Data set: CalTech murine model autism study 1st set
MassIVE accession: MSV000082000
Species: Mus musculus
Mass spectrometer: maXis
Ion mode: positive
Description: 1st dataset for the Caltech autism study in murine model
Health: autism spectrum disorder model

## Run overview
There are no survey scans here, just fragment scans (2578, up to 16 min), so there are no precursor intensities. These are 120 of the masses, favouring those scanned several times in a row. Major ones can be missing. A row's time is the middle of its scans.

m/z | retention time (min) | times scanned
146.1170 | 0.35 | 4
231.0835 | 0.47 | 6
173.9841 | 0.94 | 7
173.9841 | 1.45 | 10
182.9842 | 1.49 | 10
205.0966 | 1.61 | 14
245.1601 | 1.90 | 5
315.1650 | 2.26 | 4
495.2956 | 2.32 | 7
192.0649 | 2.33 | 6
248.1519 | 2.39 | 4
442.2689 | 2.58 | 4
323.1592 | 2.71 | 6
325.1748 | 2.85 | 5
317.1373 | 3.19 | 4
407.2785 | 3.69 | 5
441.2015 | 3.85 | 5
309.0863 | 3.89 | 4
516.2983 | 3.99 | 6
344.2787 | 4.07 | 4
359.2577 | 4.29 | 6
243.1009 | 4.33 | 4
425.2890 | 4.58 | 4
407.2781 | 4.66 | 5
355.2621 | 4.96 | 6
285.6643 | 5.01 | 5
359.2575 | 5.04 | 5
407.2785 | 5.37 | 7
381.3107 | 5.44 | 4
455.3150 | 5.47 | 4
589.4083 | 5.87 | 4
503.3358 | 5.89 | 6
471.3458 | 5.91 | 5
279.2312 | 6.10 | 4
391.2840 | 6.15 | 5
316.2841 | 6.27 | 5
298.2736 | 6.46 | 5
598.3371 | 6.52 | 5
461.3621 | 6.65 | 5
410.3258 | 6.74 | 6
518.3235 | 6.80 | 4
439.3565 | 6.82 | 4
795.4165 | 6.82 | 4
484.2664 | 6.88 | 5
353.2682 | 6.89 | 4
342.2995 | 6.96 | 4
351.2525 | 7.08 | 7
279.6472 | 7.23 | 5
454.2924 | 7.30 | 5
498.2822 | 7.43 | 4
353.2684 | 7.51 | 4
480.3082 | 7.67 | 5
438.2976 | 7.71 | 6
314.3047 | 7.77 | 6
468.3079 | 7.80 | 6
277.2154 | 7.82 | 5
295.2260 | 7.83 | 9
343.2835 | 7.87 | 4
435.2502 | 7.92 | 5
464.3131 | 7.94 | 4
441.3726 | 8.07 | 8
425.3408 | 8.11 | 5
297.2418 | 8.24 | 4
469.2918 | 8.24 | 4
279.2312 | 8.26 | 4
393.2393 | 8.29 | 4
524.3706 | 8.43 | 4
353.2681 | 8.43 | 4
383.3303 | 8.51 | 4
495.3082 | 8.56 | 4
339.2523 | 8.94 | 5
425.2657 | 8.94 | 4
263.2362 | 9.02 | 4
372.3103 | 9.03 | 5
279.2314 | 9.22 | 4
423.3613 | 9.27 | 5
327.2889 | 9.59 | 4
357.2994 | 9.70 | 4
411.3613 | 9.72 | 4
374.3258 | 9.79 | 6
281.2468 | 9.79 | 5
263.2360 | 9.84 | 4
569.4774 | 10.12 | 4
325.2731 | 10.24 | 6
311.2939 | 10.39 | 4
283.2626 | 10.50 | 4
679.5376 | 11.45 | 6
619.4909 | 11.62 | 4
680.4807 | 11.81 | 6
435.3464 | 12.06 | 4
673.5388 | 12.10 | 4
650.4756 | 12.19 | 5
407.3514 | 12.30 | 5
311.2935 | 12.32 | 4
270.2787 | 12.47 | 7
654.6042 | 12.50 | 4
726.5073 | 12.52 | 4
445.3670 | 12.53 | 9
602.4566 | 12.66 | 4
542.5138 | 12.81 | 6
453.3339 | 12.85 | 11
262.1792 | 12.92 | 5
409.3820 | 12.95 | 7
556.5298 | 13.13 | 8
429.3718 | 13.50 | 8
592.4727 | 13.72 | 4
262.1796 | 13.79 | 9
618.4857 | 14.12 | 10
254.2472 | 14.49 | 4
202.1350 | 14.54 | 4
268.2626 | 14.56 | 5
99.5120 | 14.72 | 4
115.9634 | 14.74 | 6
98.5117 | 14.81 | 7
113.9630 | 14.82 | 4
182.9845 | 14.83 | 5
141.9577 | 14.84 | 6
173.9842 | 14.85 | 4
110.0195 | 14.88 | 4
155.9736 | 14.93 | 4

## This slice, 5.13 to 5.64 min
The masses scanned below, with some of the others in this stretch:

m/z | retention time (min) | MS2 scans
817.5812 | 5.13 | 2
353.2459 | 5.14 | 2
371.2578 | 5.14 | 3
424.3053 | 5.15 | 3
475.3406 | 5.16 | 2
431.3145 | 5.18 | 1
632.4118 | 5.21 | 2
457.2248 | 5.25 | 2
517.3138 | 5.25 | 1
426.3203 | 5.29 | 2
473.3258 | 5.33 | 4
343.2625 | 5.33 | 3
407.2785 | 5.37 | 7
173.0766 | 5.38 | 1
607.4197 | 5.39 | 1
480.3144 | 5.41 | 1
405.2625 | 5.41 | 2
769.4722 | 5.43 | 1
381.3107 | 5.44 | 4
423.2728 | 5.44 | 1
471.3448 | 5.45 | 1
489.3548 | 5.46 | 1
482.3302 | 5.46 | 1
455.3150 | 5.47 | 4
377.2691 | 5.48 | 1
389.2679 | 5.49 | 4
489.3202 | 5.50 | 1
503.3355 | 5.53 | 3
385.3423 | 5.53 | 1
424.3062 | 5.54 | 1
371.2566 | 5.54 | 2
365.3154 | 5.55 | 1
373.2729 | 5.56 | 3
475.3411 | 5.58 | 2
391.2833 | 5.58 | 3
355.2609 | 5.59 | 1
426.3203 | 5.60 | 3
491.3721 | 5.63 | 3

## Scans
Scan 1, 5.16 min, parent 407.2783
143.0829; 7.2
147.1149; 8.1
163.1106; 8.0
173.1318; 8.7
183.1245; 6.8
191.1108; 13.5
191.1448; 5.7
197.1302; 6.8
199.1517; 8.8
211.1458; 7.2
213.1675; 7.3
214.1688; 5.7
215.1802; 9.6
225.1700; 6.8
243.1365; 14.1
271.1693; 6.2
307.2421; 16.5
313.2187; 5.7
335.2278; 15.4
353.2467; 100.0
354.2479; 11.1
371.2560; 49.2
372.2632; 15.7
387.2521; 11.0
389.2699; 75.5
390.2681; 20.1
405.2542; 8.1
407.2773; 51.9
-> Composition C24H39O5+; not identified further. This scan alone may not settle the call.

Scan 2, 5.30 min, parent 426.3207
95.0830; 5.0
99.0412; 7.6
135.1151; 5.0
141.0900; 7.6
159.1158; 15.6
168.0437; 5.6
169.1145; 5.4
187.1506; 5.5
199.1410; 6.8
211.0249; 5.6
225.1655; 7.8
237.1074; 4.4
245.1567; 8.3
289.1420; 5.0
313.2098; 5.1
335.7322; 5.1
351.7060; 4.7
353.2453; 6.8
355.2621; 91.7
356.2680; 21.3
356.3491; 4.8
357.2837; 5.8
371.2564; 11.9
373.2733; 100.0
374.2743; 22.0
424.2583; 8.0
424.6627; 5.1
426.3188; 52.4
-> Likely formula C24H40O5 ([M+NH4]+, ion C24H44NO5+). Estimated probability 0.82. Class: Steroids and steroid derivatives.

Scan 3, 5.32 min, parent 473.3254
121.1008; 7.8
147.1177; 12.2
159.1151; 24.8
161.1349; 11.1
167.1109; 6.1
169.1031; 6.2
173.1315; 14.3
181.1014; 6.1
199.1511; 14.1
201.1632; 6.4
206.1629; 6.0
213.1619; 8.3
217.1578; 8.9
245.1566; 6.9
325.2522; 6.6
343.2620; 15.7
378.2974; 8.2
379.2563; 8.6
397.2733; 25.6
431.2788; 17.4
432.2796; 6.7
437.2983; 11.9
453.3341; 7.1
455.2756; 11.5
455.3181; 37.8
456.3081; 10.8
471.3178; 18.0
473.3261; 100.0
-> Tentative composition C29H45O5+.

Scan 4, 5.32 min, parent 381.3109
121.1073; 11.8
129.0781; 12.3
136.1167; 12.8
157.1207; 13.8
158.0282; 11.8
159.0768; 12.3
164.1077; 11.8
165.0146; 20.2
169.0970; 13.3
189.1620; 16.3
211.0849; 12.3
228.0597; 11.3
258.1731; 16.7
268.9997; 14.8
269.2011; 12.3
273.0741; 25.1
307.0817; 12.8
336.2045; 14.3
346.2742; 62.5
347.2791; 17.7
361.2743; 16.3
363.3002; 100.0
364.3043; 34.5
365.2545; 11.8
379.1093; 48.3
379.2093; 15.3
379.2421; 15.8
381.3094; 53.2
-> Tentative composition C22H41N2O3+. This scan alone may not settle the call. Some main peaks are unassigned, so the spectrum may be mixed.

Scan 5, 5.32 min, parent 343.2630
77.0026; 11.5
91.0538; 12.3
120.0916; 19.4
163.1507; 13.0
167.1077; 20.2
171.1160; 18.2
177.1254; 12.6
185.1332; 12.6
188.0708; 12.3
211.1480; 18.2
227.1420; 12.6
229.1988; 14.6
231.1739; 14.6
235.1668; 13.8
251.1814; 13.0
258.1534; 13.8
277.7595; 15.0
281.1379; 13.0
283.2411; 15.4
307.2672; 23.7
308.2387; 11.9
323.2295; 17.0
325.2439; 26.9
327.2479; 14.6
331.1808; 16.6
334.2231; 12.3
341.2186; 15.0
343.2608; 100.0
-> Composition C23H35O2+; not identified further. This scan alone may not settle the call. Some main peaks are unassigned, so the spectrum may be mixed.

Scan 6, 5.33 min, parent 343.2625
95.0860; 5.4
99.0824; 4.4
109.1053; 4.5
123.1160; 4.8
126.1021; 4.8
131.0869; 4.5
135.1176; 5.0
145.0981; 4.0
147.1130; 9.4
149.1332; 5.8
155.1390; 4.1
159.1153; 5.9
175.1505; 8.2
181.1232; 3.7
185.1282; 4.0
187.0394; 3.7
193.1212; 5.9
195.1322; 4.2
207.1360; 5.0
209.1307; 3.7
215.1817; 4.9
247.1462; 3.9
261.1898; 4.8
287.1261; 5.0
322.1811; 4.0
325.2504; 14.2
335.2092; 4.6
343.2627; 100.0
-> Composition C23H35O2+; not identified further.

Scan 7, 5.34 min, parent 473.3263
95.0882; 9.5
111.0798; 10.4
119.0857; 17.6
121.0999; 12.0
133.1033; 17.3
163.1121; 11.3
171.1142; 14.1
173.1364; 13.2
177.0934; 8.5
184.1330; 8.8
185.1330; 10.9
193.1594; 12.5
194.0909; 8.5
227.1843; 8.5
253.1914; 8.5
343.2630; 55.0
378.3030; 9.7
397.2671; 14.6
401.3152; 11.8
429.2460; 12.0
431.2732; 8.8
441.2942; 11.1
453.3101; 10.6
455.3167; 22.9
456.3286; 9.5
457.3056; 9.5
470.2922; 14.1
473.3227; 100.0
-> Tentative composition C29H45O5+. This scan alone may not settle the call.

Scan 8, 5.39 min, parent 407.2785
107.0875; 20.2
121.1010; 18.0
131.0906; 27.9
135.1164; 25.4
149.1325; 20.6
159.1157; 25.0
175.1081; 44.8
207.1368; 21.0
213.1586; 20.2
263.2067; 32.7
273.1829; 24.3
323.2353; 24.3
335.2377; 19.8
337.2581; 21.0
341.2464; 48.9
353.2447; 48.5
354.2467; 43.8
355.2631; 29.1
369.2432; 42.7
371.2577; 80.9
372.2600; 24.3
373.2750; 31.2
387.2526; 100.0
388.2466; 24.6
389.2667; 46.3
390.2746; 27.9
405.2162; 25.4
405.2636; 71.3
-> Composition C24H39O5+; not identified further.

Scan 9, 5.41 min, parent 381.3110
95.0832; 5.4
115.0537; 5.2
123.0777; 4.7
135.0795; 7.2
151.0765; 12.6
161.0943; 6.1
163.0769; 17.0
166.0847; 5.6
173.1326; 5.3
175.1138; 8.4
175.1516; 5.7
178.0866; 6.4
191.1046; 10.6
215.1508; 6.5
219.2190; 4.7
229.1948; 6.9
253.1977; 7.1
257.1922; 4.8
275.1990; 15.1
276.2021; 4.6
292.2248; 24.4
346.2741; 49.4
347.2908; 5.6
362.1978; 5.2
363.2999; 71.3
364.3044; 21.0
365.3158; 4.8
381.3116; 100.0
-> Tentative composition C22H41N2O3+. This scan alone may not settle the call.

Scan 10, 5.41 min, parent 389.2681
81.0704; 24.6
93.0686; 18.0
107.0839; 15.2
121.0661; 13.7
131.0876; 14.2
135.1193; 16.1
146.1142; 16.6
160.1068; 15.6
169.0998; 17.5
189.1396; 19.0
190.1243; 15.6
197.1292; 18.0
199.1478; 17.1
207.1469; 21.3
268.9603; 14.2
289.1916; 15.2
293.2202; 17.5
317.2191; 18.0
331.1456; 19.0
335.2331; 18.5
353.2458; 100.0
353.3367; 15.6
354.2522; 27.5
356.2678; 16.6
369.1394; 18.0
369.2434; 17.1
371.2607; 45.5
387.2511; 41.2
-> Likely formula C24H36O4 ([M+H]+, ion C24H37O4+).

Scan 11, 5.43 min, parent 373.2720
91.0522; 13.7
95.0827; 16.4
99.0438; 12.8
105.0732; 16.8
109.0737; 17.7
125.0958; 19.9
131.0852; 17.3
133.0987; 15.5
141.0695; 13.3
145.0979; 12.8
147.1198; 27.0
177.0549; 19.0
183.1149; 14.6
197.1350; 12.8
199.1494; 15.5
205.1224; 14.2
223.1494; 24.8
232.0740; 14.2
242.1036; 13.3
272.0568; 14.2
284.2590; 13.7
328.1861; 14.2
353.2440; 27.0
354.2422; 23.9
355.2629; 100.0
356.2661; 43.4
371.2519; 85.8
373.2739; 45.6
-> Tentative composition C24H37O3+. Some main peaks are unassigned, so the spectrum may be mixed.

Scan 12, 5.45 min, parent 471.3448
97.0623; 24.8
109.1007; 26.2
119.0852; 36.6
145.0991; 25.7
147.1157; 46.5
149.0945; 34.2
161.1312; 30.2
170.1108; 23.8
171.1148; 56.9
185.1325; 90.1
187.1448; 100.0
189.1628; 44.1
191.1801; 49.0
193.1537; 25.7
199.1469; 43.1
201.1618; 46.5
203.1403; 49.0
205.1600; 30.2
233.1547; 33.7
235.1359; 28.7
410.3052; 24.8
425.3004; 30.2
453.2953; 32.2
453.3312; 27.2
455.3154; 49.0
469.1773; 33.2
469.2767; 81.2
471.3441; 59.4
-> Composition C30H47O4+; not identified further. Some main peaks are unassigned, so the spectrum may be mixed.

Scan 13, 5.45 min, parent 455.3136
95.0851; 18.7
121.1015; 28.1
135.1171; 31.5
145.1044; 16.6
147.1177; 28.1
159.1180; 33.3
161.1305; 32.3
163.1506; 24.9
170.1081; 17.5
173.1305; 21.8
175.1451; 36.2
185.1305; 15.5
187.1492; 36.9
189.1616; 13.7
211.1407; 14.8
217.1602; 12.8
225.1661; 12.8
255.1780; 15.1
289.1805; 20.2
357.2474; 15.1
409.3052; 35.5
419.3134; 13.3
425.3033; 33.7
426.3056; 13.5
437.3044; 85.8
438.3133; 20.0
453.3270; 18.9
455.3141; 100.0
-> Composition C29H43O4+; not identified further. This scan alone may not settle the call.

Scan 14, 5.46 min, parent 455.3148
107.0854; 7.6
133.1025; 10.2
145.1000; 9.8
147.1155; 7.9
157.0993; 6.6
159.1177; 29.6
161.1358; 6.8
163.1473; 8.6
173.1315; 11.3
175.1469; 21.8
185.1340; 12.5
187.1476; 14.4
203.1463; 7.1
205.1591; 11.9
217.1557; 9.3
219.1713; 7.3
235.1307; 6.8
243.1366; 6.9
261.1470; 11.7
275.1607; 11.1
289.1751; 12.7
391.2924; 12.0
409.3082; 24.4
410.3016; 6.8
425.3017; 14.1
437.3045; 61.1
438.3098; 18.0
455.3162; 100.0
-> Composition C29H43O4+; not identified further. Estimated probability 1.00.

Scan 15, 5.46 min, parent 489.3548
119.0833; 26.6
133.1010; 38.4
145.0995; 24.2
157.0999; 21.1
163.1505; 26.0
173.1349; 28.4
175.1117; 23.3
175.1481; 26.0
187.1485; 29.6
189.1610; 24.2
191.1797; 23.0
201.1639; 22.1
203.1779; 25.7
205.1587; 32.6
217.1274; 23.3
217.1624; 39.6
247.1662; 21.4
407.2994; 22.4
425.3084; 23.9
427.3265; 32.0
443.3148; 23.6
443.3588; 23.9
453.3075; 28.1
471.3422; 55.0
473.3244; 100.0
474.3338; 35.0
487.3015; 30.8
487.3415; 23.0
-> Tentative composition C30H49O5+.

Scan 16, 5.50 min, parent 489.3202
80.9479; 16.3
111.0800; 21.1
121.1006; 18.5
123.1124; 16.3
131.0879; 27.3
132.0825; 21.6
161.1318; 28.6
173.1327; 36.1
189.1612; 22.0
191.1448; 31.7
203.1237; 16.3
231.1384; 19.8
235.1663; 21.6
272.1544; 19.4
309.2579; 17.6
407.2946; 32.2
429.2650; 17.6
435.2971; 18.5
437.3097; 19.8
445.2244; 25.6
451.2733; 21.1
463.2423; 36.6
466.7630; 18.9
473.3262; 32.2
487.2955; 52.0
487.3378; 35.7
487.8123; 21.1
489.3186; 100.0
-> Tentative composition C29H45O6+. Some main peaks are unassigned, so the spectrum may be mixed.

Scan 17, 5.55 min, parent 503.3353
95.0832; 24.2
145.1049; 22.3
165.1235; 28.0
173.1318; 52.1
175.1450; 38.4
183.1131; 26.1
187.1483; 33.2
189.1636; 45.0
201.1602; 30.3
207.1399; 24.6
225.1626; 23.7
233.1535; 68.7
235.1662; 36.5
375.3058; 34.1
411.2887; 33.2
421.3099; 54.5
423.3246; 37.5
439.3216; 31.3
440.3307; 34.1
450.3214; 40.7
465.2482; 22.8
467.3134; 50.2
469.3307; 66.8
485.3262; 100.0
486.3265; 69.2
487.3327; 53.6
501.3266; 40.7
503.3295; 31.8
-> Composition C30H47O6+; not identified further.

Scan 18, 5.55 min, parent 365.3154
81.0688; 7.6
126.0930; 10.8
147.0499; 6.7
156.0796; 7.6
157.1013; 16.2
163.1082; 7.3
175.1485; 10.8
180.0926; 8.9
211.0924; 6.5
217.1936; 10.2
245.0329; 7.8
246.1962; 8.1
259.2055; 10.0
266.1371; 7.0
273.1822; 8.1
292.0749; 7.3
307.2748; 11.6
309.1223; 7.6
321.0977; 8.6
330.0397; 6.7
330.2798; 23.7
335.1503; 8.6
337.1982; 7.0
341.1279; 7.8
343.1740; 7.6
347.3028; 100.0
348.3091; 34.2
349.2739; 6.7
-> Composition C22H41N2O2+; not identified further. Estimated probability 0.90.

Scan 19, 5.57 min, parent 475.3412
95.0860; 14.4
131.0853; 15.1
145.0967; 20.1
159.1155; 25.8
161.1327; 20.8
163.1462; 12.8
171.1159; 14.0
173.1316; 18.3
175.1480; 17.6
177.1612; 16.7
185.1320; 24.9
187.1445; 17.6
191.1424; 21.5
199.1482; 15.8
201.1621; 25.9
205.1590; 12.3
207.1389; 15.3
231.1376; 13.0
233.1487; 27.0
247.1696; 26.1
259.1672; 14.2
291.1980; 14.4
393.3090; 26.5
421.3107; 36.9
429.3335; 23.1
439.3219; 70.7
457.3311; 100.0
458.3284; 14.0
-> Tentative composition C29H47O5+. This ion alone may not settle the call.

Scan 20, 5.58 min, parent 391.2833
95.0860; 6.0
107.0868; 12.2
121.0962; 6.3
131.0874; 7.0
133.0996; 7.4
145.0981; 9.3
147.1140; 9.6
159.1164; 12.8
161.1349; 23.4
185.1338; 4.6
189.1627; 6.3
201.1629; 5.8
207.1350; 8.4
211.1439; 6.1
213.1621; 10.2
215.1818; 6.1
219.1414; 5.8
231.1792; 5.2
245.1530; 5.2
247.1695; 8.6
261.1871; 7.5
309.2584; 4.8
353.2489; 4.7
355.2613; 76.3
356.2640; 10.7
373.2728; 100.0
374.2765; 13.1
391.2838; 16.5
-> Composition C24H39O4+; not identified further. This scan alone may not settle the call. Estimated probability 0.98.

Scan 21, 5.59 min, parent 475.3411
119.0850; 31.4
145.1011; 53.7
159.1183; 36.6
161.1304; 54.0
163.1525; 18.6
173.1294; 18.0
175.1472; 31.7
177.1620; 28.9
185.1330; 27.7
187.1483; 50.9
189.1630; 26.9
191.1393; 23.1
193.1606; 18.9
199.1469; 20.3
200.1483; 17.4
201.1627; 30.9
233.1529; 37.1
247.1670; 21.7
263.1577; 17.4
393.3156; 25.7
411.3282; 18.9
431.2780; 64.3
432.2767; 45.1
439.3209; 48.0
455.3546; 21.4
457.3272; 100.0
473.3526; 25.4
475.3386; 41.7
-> Composition C29H47O5+; not identified further.

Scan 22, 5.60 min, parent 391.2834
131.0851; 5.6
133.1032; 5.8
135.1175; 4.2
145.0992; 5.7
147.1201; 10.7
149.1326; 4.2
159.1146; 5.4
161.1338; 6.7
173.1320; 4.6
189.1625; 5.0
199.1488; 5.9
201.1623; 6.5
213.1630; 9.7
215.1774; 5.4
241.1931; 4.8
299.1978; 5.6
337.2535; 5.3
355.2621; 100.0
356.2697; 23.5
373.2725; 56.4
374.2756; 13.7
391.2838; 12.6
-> Composition C24H39O4+; not identified further. Estimated probability 1.00. Class: Steroids and steroid derivatives.

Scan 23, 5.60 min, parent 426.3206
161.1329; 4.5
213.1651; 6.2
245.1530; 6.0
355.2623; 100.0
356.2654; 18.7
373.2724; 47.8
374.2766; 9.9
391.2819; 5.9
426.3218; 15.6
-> Neutral formula C24H40O5 ([M+NH4]+); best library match cholic acid, SMILES CC(CCC(=O)O)C1CCC2C3C(O)CC4CC(O)CCC4(C)C3CC(O)C12C. Regioisomers cannot be ruled out by MS2. (Lipids and lipid-like molecules > Steroids and steroid derivatives)

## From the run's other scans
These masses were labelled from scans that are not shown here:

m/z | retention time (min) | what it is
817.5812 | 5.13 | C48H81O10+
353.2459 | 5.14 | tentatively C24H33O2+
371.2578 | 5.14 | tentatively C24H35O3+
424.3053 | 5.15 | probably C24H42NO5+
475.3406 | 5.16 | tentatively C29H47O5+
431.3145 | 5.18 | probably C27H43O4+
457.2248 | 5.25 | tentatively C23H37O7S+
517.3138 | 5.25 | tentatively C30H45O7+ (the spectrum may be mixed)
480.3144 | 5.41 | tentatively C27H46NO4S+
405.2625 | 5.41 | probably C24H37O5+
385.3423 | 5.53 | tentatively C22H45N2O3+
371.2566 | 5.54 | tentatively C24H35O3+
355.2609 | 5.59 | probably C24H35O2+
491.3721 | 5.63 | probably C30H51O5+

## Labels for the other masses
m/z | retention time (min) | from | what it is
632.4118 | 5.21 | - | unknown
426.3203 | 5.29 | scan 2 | probably C24H40O5 [M+NH4]+
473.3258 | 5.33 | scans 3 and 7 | tentatively C29H45O5+
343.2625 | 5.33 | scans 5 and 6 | probably C23H35O2+ (the spectrum may be mixed)
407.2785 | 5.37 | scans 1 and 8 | probably C24H39O5+
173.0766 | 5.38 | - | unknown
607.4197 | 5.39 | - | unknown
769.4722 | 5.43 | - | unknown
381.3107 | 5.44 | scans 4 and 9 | tentatively C22H41N2O3+ (the spectrum may be mixed)
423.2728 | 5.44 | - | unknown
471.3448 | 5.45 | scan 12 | probably C30H47O4+ (the spectrum may be mixed)
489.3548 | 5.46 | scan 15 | tentatively C30H49O5+
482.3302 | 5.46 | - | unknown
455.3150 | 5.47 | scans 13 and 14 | probably C29H43O4+
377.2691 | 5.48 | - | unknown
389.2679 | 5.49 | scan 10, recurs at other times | probably C24H36O4 [M+H]+ (perhaps background, or a peak's tail)
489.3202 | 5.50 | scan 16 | tentatively C29H45O6+ (the spectrum may be mixed)
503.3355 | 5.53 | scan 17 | probably C30H47O6+
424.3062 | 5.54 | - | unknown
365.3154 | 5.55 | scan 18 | C22H41N2O2+
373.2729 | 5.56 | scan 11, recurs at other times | tentatively C24H37O3+ (the spectrum may be mixed) (perhaps background, or a peak's tail)
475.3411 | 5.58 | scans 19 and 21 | tentatively C29H47O5+
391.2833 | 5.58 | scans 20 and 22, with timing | probably [M+H-H2O]+ of the molecule that gives 426.3203 (putatively cholic acid)
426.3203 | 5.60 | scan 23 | putatively cholic acid, C24H40O5 [M+NH4]+

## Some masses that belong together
- At 5.60 min, 2 masses probably come from one molecule, putatively cholic acid (C24H40O5): 426.3203 [M+NH4]+ and 391.2833 [M+H-H2O]+.